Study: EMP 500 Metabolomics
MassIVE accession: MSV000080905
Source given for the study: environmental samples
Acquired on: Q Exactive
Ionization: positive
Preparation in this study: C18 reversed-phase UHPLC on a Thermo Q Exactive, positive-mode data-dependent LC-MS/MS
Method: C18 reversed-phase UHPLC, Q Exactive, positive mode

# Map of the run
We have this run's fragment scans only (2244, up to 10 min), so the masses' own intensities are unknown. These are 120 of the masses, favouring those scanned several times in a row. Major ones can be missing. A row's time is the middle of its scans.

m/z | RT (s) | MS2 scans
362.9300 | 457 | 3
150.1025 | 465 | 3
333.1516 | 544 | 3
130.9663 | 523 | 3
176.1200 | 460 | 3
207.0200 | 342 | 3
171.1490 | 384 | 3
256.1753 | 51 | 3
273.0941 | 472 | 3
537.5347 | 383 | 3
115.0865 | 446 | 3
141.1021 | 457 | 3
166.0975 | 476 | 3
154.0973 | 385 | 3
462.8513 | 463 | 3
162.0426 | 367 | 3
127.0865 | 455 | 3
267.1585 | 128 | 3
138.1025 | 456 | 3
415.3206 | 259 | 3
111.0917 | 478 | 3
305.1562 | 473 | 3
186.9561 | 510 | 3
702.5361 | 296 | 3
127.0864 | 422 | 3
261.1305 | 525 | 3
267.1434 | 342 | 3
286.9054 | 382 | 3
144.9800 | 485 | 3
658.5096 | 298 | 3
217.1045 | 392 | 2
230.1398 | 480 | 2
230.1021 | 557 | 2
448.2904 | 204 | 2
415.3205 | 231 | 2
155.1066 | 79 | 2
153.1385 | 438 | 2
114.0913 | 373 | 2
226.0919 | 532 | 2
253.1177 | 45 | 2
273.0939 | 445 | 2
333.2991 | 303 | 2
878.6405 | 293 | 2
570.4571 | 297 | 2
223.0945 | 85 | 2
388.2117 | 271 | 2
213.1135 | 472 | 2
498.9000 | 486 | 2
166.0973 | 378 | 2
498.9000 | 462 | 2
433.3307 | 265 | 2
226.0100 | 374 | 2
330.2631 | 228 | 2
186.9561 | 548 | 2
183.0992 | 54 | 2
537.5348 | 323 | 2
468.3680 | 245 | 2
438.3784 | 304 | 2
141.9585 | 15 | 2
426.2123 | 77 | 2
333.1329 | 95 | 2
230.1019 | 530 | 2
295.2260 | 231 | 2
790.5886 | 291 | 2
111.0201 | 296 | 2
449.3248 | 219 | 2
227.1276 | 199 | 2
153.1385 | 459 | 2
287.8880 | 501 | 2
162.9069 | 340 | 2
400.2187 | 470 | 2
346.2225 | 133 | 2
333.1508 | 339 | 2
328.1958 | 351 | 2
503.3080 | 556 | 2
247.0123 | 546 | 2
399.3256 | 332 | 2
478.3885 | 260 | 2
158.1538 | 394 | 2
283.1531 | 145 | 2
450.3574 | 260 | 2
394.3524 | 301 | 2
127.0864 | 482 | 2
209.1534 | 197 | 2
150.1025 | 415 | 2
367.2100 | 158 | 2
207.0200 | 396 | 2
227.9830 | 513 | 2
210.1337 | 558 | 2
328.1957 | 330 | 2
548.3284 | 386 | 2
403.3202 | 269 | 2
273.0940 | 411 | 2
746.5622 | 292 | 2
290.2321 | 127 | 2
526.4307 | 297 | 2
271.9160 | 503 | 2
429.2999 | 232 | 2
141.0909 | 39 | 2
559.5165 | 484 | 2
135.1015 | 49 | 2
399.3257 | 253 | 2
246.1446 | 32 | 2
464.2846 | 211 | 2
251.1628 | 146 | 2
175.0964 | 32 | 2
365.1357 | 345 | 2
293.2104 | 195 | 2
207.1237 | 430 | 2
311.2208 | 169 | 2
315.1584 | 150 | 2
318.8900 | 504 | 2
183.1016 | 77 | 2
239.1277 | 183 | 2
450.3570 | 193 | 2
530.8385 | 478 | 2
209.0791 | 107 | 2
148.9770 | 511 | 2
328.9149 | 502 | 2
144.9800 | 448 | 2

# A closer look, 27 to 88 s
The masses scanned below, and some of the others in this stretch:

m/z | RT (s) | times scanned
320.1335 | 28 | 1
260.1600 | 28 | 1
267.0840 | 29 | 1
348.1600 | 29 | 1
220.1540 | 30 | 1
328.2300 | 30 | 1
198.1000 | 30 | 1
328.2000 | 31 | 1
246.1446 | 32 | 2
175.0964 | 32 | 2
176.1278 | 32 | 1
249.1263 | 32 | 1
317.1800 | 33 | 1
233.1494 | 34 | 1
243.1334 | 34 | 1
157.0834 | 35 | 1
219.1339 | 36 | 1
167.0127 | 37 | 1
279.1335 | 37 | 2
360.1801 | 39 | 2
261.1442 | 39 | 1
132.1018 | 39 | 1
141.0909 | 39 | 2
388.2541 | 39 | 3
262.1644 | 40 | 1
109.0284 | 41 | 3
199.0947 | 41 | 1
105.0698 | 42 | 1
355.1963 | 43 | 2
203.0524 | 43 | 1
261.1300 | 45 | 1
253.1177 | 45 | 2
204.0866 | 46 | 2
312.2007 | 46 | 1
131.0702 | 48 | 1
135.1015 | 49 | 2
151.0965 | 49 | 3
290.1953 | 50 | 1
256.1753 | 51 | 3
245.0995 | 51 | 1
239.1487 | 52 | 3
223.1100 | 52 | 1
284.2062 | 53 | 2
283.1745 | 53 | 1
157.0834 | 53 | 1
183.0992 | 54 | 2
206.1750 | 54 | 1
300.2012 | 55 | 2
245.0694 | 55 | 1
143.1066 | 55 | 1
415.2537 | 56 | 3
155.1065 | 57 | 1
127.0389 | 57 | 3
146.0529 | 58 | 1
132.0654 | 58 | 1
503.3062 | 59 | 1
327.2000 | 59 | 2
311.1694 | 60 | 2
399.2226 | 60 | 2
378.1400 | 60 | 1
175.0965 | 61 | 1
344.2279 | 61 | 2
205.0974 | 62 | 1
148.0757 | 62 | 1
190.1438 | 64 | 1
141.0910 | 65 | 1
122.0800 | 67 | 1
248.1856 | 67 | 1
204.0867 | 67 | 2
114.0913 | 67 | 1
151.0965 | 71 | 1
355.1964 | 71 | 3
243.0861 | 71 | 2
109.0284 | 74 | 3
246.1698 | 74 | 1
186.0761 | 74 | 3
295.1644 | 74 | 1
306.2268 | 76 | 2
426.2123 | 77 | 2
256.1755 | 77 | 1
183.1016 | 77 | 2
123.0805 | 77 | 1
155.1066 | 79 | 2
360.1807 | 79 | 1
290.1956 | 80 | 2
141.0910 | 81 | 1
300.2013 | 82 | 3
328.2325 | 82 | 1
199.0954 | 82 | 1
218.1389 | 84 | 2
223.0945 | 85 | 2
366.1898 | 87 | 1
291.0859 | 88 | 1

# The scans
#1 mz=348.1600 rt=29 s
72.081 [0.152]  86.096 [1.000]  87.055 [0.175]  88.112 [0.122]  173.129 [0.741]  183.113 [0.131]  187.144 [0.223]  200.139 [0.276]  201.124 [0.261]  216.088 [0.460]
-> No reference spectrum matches. Formula: undetermined. Low-mass fragments fit 88.112 C5H14N+, 87.055 C3H7N2O+, 86.096 C5H12N+, 72.081 C4H10N+. Possible markers: 86.096 (leucine or isoleucine immonium).

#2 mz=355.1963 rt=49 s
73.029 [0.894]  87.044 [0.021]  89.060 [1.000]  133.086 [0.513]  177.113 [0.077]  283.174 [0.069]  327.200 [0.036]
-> Likely formula C15H30O9 ([M+H]+, ion C15H31O9+). (p = 0.98).
Peak assignments:
73.029 C3H5O2+
89.060 C4H9O2+
133.086 C6H13O3+
177.113 C8H17O4+ (C7H14O5 lost)
Chance of each structure for C15H30O9 [M+H]+:
22% O=COCCOCCOCCOCCOCCOCCOCCO (in silico)
78% not listed

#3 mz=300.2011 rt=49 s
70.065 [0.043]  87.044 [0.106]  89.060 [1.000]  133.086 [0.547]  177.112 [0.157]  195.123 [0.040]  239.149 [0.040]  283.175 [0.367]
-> Hexaethylene glycol, OCCOCCOCCOCCOCCOCCO; C12H26O7, [M+NH4]+. No standard was run. (p = 0.94).
Peak assignments:
87.044 C4H7O2+
89.060 C4H9O2+
133.086 C6H13O3+
195.123 C8H19O5+ (C4H11NO2 lost)
239.149 C10H23O6+ (C2H7NO lost)
283.175 C12H27O7+ (NH3 lost)
Chance of each structure for C12H26O7 [M+NH4]+:
94% Hexaethylene glycol, OCCOCCOCCOCCOCCOCCO
6% not listed

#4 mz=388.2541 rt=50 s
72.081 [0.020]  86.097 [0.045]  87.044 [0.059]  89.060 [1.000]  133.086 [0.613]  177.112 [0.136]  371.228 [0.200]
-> Octaethylene glycol, OCCOCCOCCOCCOCCOCCOCCOCCO; C16H34O9, [M+NH4]+. No standard was run. (p = 0.90).
Peak assignments:
87.044 C4H7O2+
89.060 C4H9O2+
133.086 C6H13O3+
177.112 C8H17O4+
371.228 C16H35O9+ (NH3 lost)
Chance of each structure for C16H34O9 [M+NH4]+:
90% Octaethylene glycol, OCCOCCOCCOCCOCCOCCOCCOCCO
10% not listed

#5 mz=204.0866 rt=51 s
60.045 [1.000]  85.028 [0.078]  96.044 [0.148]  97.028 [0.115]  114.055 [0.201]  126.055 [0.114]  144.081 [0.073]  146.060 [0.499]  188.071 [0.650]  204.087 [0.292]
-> The ion is C8H14NO5+. (p = 1.00).
Peak assignments:
60.045 C2H6NO+ (C6H8O4 lost)
85.028 C4H5O2+ (C4H9NO3 lost)
96.044 C5H6NO+ (C3H8O4 lost)
97.028 C5H5O2+ (C3H9NO3 lost)
114.055 C5H8NO2+ (C3H6O3 lost)
126.055 C6H8NO2+ (C2H6O3 lost)
204.087 C8H14NO5+ (precursor)

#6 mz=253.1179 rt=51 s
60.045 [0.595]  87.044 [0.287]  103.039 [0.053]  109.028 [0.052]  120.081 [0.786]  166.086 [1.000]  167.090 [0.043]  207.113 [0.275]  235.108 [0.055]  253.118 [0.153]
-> Formula C12H16N2O4, ion [M+H]+. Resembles Ser-phe (NC(CO)C(=O)NC(Cc1ccccc1)C(=O)O) but not peak for peak; possibly an isomer.
Peak assignments:
60.045 C2H6NO+ (C10H11NO3 lost)
120.081 C8H10N+ (C4H7NO4 lost)
166.086 C9H12NO2+ (C3H5NO2 lost)
207.113 C11H15N2O2+ (CH2O2 lost)
235.108 C12H15N2O3+ (H2O lost)
253.118 C12H17N2O4+ (precursor)

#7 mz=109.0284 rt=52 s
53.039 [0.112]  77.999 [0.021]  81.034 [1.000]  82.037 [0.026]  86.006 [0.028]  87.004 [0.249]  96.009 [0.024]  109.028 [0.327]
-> The ion is C6H5O2+. May be an in-source fragment. (p = 1.00).
Peak assignments:
53.039 C4H5+ (C2O2 lost)
81.034 C5H5O+ (CO lost)
109.028 C6H5O2+ (precursor)

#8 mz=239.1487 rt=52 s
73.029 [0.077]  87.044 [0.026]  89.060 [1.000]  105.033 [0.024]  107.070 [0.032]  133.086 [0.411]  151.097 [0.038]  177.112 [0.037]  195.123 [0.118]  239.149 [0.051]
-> The ion is C10H23O6+. May be an in-source fragment. (p = 1.00).
Peak assignments:
73.029 C3H5O2+
89.060 C4H9O2+ (C6H14O4 lost)
133.086 C6H13O3+ (C4H10O3 lost)
195.123 C8H19O5+ (C2H4O lost)
239.149 C10H23O6+ (precursor)

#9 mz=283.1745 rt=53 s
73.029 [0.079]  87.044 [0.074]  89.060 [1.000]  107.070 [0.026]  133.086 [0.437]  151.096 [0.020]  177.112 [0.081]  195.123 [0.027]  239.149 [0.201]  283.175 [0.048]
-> [M+H]+ of Hexaethylene glycol (C12H26O7); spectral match. OCCOCCOCCOCCOCCOCCO.
Peak assignments:
87.044 C4H7O2+
89.060 C4H9O2+ (C8H18O5 lost)
133.086 C6H13O3+ (C6H14O4 lost)
151.096 C6H15O4+ (C6H12O3 lost)
177.112 C8H17O4+ (C4H10O3 lost)
195.123 C8H19O5+ (C4H8O2 lost)
239.149 C10H23O6+ (C2H4O lost)
283.175 C12H27O7+ (precursor)

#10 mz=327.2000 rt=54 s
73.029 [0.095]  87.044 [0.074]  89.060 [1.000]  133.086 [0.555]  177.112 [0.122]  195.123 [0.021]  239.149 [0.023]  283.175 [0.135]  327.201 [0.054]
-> The ion is C14H31O8+. (p = 1.00).
Peak assignments:
73.029 C3H5O2+
87.044 C4H7O2+
89.060 C4H9O2+
133.086 C6H13O3+ (C8H18O5 lost)
177.112 C8H17O4+ (C6H14O4 lost)
283.175 C12H27O7+ (C2H4O lost)
327.201 C14H31O8+ (precursor)

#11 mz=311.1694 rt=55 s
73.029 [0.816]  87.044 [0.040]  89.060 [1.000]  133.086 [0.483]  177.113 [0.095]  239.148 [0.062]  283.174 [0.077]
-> Likely formula C13H26O8 ([M+H]+, ion C13H27O8+). (p = 0.98).
Peak assignments:
73.029 C3H5O2+
89.060 C4H9O2+
133.086 C6H13O3+ (C7H14O5 lost)
177.113 C8H17O4+ (C5H10O4 lost)
239.148 C10H23O6+ (C3H4O2 lost)
283.174 C12H27O7+ (CO lost)
Chance of each structure for C13H26O8 [M+H]+:
58% O=COCCOCCOCCOCCOCCOCCO
3% O=C(O)CCOCCOCCOCCOCCOCCO
39% not listed

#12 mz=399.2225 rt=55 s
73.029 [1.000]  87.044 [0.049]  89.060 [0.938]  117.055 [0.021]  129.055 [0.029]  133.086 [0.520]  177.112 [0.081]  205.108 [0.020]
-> Likely formula C17H34O10 ([M+H]+, ion C17H35O10+). (p = 0.93).
Peak assignments:
73.029 C3H5O2+
87.044 C4H7O2+
89.060 C4H9O2+
133.086 C6H13O3+
177.112 C8H17O4+
Chance of each structure for C17H34O10 [M+H]+:
17% O=COCCOCCOCCOCCOCCOCCOCCOCCO (in silico)
15% O=C(O)CCOCCOCCOCCOCCOCCOCCOCCO
68% not listed

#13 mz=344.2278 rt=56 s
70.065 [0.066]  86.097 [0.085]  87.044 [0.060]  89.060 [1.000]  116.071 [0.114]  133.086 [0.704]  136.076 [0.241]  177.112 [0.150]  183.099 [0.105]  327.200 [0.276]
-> The ion is C14H34NO8+. (p = 1.00).
Peak assignments:
87.044 C4H7O2+
89.060 C4H9O2+
133.086 C6H13O3+
177.112 C8H17O4+
327.200 C14H31O8+ (NH3 lost)

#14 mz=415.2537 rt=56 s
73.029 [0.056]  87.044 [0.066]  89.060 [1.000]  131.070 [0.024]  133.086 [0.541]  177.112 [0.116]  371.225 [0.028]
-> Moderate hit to Nonaethylene glycol, OCCOCCOCCOCCOCCOCCOCCOCCOCCO; C18H38O10 as [M+H]+. The formula is firmer than the structure.
Peak assignments:
87.044 C4H7O2+
89.060 C4H9O2+
131.070 C6H11O3+
133.086 C6H13O3+
177.112 C8H17O4+

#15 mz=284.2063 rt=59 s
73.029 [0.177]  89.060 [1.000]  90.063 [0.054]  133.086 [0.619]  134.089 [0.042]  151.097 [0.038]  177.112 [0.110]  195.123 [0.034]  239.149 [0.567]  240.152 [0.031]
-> Likely formula C12H26O6 ([M+NH4]+, ion C12H30NO6+). (p = 0.92). Class: Organooxygen compounds.
Peak assignments:
73.029 C3H5O2+
89.060 C4H9O2+
133.086 C6H13O3+
239.149 C10H23O6+ (C2H7N lost)
Chance of each structure for C12H26O6 [M+NH4]+:
54% 3,6,9,12,15-Pentaoxaheptadecan-1-ol, CCOCCOCCOCCOCCOCCO
46% not listed

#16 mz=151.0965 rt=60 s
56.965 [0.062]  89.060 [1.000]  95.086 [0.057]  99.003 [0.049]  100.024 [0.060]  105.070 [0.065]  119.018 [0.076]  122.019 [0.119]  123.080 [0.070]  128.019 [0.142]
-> Likely formula C6H14O4 ([M+H]+, ion C6H15O4+). (p = 0.93).
Peak assignments:
89.060 C4H9O2+ (C2H6O2 lost)
Chance of each structure for C6H14O4 [M+H]+:
54% Triethylene glycol, OCCOCCOCCO
46% not listed

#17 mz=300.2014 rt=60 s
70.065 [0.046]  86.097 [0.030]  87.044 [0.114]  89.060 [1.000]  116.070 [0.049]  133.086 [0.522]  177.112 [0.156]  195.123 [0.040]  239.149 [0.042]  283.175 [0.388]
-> Hexaethylene glycol, OCCOCCOCCOCCOCCOCCO; C12H26O7, [M+NH4]+. No standard was run. (p = 0.94). Class: Organooxygen compounds.
Peak assignments:
87.044 C4H7O2+
89.060 C4H9O2+
133.086 C6H13O3+
239.149 C10H23O6+ (C2H7NO lost)
283.175 C12H27O7+ (NH3 lost)
Chance of each structure for C12H26O7 [M+NH4]+:
94% Hexaethylene glycol, OCCOCCOCCOCCOCCOCCO
6% not listed

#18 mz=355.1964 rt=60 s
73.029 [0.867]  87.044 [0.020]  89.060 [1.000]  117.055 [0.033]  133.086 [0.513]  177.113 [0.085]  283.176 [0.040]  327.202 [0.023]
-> Likely formula C15H30O9 ([M+H]+, ion C15H31O9+). (p = 0.98). Class: Carboxylic acids and derivatives.
Peak assignments:
73.029 C3H5O2+
89.060 C4H9O2+
133.086 C6H13O3+
177.113 C8H17O4+ (C7H14O5 lost)
283.176 C12H27O7+ (C3H4O2 lost)
Chance of each structure for C15H30O9 [M+H]+:
22% O=COCCOCCOCCOCCOCCOCCOCCO (in silico)
78% not listed

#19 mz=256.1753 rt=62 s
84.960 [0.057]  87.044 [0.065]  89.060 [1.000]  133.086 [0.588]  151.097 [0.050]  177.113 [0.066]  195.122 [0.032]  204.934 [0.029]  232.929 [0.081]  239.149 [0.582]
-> pentaethylene glycol, OCCOCCOCCOCCOCCO; C10H22O6, [M+NH4]+. No standard was run. (p = 0.91).
Peak assignments:
87.044 C4H7O2+
89.060 C4H9O2+
133.086 C6H13O3+
151.097 C6H15O4+ (C4H11NO2 lost)
177.113 C8H17O4+
239.149 C10H23O6+ (NH3 lost)
Chance of each structure for C10H22O6 [M+NH4]+:
91% pentaethylene glycol, OCCOCCOCCOCCOCCO
9% not listed

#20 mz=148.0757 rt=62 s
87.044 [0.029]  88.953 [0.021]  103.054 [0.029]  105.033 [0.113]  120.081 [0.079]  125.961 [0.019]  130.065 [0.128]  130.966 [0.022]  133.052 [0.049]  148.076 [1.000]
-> Likely formula C9H9NO ([M+H]+, ion C9H10NO+). (p = 0.93).
Peak assignments:
103.054 C8H7+ (CH3NO lost)
105.033 C7H5O+ (C2H5N lost)
120.081 C8H10N+ (CO lost)
130.065 C9H8N+ (H2O lost)
133.052 C8H7NO+•
148.076 C9H10NO+ (precursor)
Chance of each structure for C9H9NO [M+H]+:
20% 3-methyl-1H-indol-2-ol, Cc1c(O)[nH]c2ccccc12
80% not listed

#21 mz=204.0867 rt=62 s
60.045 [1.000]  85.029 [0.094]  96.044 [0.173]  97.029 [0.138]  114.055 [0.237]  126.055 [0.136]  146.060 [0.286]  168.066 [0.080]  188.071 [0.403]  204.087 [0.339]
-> The ion is C8H14NO5+. (p = 1.00).
Peak assignments:
60.045 C2H6NO+ (C6H8O4 lost)
85.029 C4H5O2+ (C4H9NO3 lost)
96.044 C5H6NO+ (C3H8O4 lost)
97.029 C5H5O2+ (C3H9NO3 lost)
114.055 C5H8NO2+ (C3H6O3 lost)
126.055 C6H8NO2+ (C2H6O3 lost)
168.066 C8H10NO3+ (2 H2O lost)
204.087 C8H14NO5+ (precursor)

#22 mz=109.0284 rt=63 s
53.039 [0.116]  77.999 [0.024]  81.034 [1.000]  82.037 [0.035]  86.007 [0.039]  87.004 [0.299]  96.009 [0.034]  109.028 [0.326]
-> The ion is C6H5O2+. May be an in-source fragment. (p = 1.00).
Peak assignments:
53.039 C4H5+ (C2O2 lost)
81.034 C5H5O+ (CO lost)
109.028 C6H5O2+ (precursor)

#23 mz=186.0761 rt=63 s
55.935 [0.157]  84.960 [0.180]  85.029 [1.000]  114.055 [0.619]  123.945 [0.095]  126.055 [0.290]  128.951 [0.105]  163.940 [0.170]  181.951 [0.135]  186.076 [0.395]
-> The ion is C8H12NO4+. (p = 0.99).
Peak assignments:
85.029 C4H5O2+ (C4H7NO2 lost)
114.055 C5H8NO2+ (C3H4O2 lost)
126.055 C6H8NO2+ (C2H4O2 lost)
186.076 C8H12NO4+ (precursor)

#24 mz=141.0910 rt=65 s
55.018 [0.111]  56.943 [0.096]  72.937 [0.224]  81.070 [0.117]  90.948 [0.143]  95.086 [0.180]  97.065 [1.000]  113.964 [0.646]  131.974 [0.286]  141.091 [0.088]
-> The ion is C8H13O2+. (p = 1.00).
Peak assignments:
55.018 C3H3O+ (C5H10O lost)
81.070 C6H9+ (C2H4O2 lost)
95.086 C7H11+ (CH2O2 lost)
97.065 C6H9O+ (C2H4O lost)
141.091 C8H13O2+ (precursor)
Chance of each structure for C8H12O2 [M+H]+:
23% ethenyl hex-2-enoate, C=COC(=O)C=CCCC
7% 6-ethenoxyhex-1-en-3-one, C=COCCCC(=O)C=C
5% CCCC=CC(=O)CC=O (in silico)
4% 5-oxooct-6-enal, CC=CC(=O)CCCC=O
4% ethenyl 4-methylpent-2-enoate, C=COC(=O)C=CC(C)C
57% not listed

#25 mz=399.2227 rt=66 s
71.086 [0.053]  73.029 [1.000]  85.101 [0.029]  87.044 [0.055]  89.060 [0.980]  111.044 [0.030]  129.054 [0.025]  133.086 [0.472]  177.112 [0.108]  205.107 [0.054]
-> Likely formula C17H34O10 ([M+H]+, ion C17H35O10+). (p = 0.93).
Peak assignments:
71.086 C5H11+
73.029 C3H5O2+
87.044 C4H7O2+
89.060 C4H9O2+
133.086 C6H13O3+
177.112 C8H17O4+
205.107 C9H17O5+ (C8H18O5 lost)
Chance of each structure for C17H34O10 [M+H]+:
17% O=COCCOCCOCCOCCOCCOCCOCCOCCO (in silico)
15% O=C(O)CCOCCOCCOCCOCCOCCOCCOCCO
68% not listed

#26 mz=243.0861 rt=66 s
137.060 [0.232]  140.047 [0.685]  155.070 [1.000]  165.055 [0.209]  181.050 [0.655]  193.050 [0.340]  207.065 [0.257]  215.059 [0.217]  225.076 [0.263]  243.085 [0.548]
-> Likely formula C11H14O6 ([M+H]+, ion C11H15O6+). (p = 0.97).
Peak assignments:
137.060 C8H9O2+ (C3H6O4 lost)
140.047 C7H8O3+•
155.070 C8H11O3+ (C3H4O3 lost)
165.055 C9H9O3+ (C2H6O3 lost)
181.050 C9H9O4+ (C2H6O2 lost)
193.050 C10H9O4+
207.065 C11H11O4+ (2 H2O lost)
225.076 C11H13O5+ (H2O lost)
243.085 C11H15O6+ (precursor)
Chance of each structure for C11H14O6 [M+H]+:
48% 2,3-dihydroxy-1-(4-hydroxy-3,5-dimethoxyphenyl)propan-1-one, COc1cc(C(=O)C(O)CO)cc(OC)c1O
4% methyl 2-hydroxy-2-(4-hydroxy-3,5-dimethoxyphenyl)acetate, COC(=O)C(O)c1cc(OC)c(O)c(OC)c1
48% not listed

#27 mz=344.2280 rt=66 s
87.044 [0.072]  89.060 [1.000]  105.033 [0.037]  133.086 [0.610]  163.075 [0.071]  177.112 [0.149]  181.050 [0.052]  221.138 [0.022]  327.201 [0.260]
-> heptaethylene glycol, OCCOCCOCCOCCOCCOCCOCCO; C14H30O8, [M+NH4]+. No standard was run. (p = 0.95).
Peak assignments:
87.044 C4H7O2+
89.060 C4H9O2+
133.086 C6H13O3+
163.075 C10H11O2+
177.112 C8H17O4+
327.201 C14H31O8+ (NH3 lost)
Chance of each structure for C14H30O8 [M+NH4]+:
95% heptaethylene glycol, OCCOCCOCCOCCOCCOCCOCCO
5% not listed

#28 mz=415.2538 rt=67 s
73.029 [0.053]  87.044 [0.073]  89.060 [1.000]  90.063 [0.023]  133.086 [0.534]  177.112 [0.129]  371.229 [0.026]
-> Tentative: Nonaethylene glycol (C18H38O10, [M+H]+), OCCOCCOCCOCCOCCOCCOCCOCCOCCO, or a close isomer.
Peak assignments:
87.044 C4H7O2+
89.060 C4H9O2+
133.086 C6H13O3+
177.112 C8H17O4+
371.229 C16H35O9+ (C2H4O lost)

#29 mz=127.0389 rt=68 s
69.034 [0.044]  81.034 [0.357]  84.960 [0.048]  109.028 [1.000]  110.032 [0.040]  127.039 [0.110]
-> The ion is C6H7O3+. (p = 1.00).
Peak assignments:
69.034 C4H5O+ (C2H2O2 lost)
81.034 C5H5O+ (CH2O2 lost)
109.028 C6H5O2+ (H2O lost)
127.039 C6H7O3+ (precursor)

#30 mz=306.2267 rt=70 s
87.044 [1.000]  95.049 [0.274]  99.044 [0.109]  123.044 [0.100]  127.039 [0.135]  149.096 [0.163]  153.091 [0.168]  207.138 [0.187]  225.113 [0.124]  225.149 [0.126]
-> Tentative composition C15H32NO5+. This ion alone may not settle the call. (p = 0.51).
Peak assignments:
87.044 C4H7O2+
95.049 C6H7O+
99.044 C5H7O2+
123.044 C7H7O2+
127.039 C6H7O3+
149.096 C10H13O+
153.091 C9H13O2+
207.138 C13H19O2+
225.149 C13H21O3+

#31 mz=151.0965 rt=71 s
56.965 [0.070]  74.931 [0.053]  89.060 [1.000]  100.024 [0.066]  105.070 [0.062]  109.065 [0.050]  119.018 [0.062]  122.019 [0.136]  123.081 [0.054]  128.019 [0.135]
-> Likely formula C6H14O4 ([M+H]+, ion C6H15O4+). (p = 0.93).
Peak assignments:
89.060 C4H9O2+ (C2H6O2 lost)
Chance of each structure for C6H14O4 [M+H]+:
54% Triethylene glycol, OCCOCCOCCO
46% not listed

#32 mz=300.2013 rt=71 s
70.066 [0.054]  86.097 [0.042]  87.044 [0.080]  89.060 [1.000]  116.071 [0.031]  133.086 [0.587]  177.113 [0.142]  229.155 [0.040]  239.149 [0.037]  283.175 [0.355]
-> Hexaethylene glycol, OCCOCCOCCOCCOCCOCCO; C12H26O7, [M+NH4]+. No standard was run. (p = 0.94).
Peak assignments:
87.044 C4H7O2+
89.060 C4H9O2+
133.086 C6H13O3+
283.175 C12H27O7+ (NH3 lost)
Chance of each structure for C12H26O7 [M+NH4]+:
94% Hexaethylene glycol, OCCOCCOCCOCCOCCOCCO
6% not listed

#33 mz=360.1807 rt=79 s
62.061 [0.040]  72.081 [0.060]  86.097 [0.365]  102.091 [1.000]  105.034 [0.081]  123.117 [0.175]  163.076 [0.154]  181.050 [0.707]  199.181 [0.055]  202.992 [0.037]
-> Level 4: C20H26NO5+.
Peak assignments:
72.081 C4H10N+
86.097 C5H12N+
102.091 C5H12NO+
105.034 C7H5O+
123.117 C9H15+
163.076 C10H11O2+ (C10H15NO3 lost)
181.050 C9H9O4+ (C11H17NO lost)

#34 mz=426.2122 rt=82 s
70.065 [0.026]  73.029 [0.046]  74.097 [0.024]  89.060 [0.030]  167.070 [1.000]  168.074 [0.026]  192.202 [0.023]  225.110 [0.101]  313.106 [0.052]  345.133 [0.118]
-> Likely formula C21H28O8 ([M+NH4]+, ion C21H32NO8+). (p = 0.92).
Peak assignments:
73.029 C3H5O2+
167.070 C9H11O3+
313.106 C18H17O5+
345.133 C19H21O6+

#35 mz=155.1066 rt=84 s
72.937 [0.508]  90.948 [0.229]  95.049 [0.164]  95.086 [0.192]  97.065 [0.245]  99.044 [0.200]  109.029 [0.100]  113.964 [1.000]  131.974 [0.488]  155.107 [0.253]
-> Likely formula C9H14O2 ([M+H]+, ion C9H15O2+). Some main peaks are unassigned, so the spectrum may be mixed.

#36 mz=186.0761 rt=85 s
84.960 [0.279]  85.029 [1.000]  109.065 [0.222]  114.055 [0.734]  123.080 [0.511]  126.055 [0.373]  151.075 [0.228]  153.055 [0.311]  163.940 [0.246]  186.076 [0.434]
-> Tentative composition C8H12NO4+. (p = 0.81).
Peak assignments:
85.029 C4H5O2+ (C4H7NO2 lost)
109.065 C7H9O+ (CH3NO3 lost)
114.055 C5H8NO2+ (C3H4O2 lost)
126.055 C6H8NO2+ (C2H4O2 lost)
186.076 C8H12NO4+ (precursor)

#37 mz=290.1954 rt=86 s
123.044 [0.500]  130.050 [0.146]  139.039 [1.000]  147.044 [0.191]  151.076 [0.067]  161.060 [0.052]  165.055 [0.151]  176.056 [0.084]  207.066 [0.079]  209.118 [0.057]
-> Tentative composition C14H28NO5+. A better scan would help confirm this. (p = 0.54).
Peak assignments:
123.044 C7H7O2+
130.050 C5H8NO3+ (C9H20O2 lost)
139.039 C7H7O3+
147.044 C9H7O2+
151.076 C9H11O2+
176.056 C6H10NO5+ (C8H18 lost)
209.118 C12H17O3+

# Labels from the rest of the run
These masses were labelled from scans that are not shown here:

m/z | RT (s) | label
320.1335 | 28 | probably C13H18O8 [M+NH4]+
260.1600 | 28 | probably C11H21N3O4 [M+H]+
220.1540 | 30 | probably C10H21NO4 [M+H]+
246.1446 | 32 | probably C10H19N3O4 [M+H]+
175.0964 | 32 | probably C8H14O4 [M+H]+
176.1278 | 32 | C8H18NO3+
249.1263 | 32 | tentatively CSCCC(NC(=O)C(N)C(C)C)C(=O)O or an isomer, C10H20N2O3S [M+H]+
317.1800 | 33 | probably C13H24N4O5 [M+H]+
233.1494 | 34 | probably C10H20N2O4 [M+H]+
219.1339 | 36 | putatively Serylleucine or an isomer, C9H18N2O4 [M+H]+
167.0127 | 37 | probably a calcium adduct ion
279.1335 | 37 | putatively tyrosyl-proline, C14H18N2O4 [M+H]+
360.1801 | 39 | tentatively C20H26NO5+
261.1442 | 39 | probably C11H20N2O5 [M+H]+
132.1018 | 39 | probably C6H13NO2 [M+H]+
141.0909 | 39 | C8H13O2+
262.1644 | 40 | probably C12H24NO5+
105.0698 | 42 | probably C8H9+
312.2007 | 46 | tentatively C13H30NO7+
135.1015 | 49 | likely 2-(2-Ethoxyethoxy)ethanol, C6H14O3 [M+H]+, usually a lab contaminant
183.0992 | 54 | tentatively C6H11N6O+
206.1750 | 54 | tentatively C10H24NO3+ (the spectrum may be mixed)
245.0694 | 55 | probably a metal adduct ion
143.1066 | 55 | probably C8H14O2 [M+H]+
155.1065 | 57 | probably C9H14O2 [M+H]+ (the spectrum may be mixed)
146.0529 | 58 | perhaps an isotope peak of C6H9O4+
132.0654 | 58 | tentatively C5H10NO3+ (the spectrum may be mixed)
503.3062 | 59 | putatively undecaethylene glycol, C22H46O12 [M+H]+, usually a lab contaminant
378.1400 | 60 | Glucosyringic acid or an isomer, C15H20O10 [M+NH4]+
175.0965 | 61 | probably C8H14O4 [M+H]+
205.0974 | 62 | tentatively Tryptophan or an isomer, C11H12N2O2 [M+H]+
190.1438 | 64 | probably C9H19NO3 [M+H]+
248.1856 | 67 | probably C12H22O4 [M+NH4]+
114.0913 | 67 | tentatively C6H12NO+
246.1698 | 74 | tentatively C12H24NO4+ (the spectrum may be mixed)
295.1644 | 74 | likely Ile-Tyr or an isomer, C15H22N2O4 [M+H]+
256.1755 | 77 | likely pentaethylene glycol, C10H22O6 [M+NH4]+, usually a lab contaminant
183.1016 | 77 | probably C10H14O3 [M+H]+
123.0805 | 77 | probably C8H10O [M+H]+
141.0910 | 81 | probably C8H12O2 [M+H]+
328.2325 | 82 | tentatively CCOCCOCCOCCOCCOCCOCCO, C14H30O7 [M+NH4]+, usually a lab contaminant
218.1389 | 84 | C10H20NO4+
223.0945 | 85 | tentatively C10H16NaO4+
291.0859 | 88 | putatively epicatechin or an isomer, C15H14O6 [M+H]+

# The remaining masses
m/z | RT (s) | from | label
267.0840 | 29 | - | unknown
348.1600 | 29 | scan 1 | unknown
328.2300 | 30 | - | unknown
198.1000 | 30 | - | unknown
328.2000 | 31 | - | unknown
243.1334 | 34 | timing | probably [M+H-H2O]+ of the molecule that gives 261.1442 (C11H20N2O5)
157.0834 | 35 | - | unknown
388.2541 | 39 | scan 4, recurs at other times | Octaethylene glycol, C16H34O9 [M+NH4]+, usually a lab contaminant (perhaps background, or a peak's tail)
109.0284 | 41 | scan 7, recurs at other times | C6H5O2+ (perhaps background, or a peak's tail)
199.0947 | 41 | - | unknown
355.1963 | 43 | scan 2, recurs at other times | probably C15H30O9 [M+H]+ (perhaps background, or a peak's tail)
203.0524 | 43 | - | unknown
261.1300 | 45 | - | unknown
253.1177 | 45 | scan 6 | tentatively Ser-phe or an isomer, C12H16N2O4 [M+H]+
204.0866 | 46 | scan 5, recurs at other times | C8H14NO5+ (perhaps background, or a peak's tail)
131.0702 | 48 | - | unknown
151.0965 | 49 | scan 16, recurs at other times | probably C6H14O4 [M+H]+ (perhaps background, or a peak's tail)
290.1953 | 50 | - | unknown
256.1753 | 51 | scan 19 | pentaethylene glycol, C10H22O6 [M+NH4]+, usually a lab contaminant
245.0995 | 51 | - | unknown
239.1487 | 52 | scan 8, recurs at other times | C10H23O6+ (perhaps background, or a peak's tail)
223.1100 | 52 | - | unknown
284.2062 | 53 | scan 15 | probably C12H26O6 [M+NH4]+
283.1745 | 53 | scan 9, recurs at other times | putatively Hexaethylene glycol, C12H26O7 [M+H]+, usually a lab contaminant (perhaps background, or a peak's tail)
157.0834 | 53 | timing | probably [M+Na]+ of the molecule that gives 135.1015 (likely 2-(2-Ethoxyethoxy)ethanol), usually a lab contaminant
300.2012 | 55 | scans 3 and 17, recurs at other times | Hexaethylene glycol, C12H26O7 [M+NH4]+, usually a lab contaminant (perhaps background, or a peak's tail)
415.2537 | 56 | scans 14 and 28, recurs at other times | tentatively Nonaethylene glycol or an isomer, C18H38O10 [M+H]+, usually a lab contaminant (perhaps background, or a peak's tail)
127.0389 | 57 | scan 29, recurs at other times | C6H7O3+ (perhaps background, or a peak's tail)
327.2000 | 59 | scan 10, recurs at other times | C14H31O8+ (perhaps background, or a peak's tail)
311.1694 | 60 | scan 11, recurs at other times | probably C13H26O8 [M+H]+ (perhaps background, or a peak's tail)
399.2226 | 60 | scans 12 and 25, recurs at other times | probably C17H34O10 [M+H]+ (perhaps background, or a peak's tail)
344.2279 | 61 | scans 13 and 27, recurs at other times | heptaethylene glycol, C14H30O8 [M+NH4]+, usually a lab contaminant (perhaps background, or a peak's tail)
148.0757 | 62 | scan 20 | probably C9H9NO [M+H]+
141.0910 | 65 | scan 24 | C8H13O2+
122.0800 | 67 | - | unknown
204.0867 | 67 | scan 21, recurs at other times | C8H14NO5+ (perhaps background, or a peak's tail)
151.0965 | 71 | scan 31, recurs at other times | probably C6H14O4 [M+H]+ (perhaps background, or a peak's tail)
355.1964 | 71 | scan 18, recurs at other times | probably C15H30O9 [M+H]+ (perhaps background, or a peak's tail)
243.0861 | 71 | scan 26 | probably C11H14O6 [M+H]+
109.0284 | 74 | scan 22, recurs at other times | C6H5O2+ (perhaps background, or a peak's tail)
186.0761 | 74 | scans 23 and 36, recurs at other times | C8H12NO4+ (perhaps background, or a peak's tail)
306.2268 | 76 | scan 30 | tentatively C15H32NO5+
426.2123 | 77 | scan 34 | probably C21H28O8 [M+NH4]+
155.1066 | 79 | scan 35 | probably C9H14O2 [M+H]+ (the spectrum may be mixed)
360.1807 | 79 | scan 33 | C20H26NO5+
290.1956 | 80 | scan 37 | tentatively C14H28NO5+
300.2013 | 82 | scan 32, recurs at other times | Hexaethylene glycol, C12H26O7 [M+NH4]+, usually a lab contaminant (perhaps background, or a peak's tail)
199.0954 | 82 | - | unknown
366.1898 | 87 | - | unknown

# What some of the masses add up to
- At 39 s, 2 masses probably come from one molecule, C11H20N2O5: 261.1442 [M+H]+ and 243.1334 [M+H-H2O]+.
- At 49 s, 2 masses probably come from one molecule, likely 2-(2-Ethoxyethoxy)ethanol (C6H14O3), usually a lab contaminant: 135.1015 [M+H]+ and 157.0834 [M+Na]+.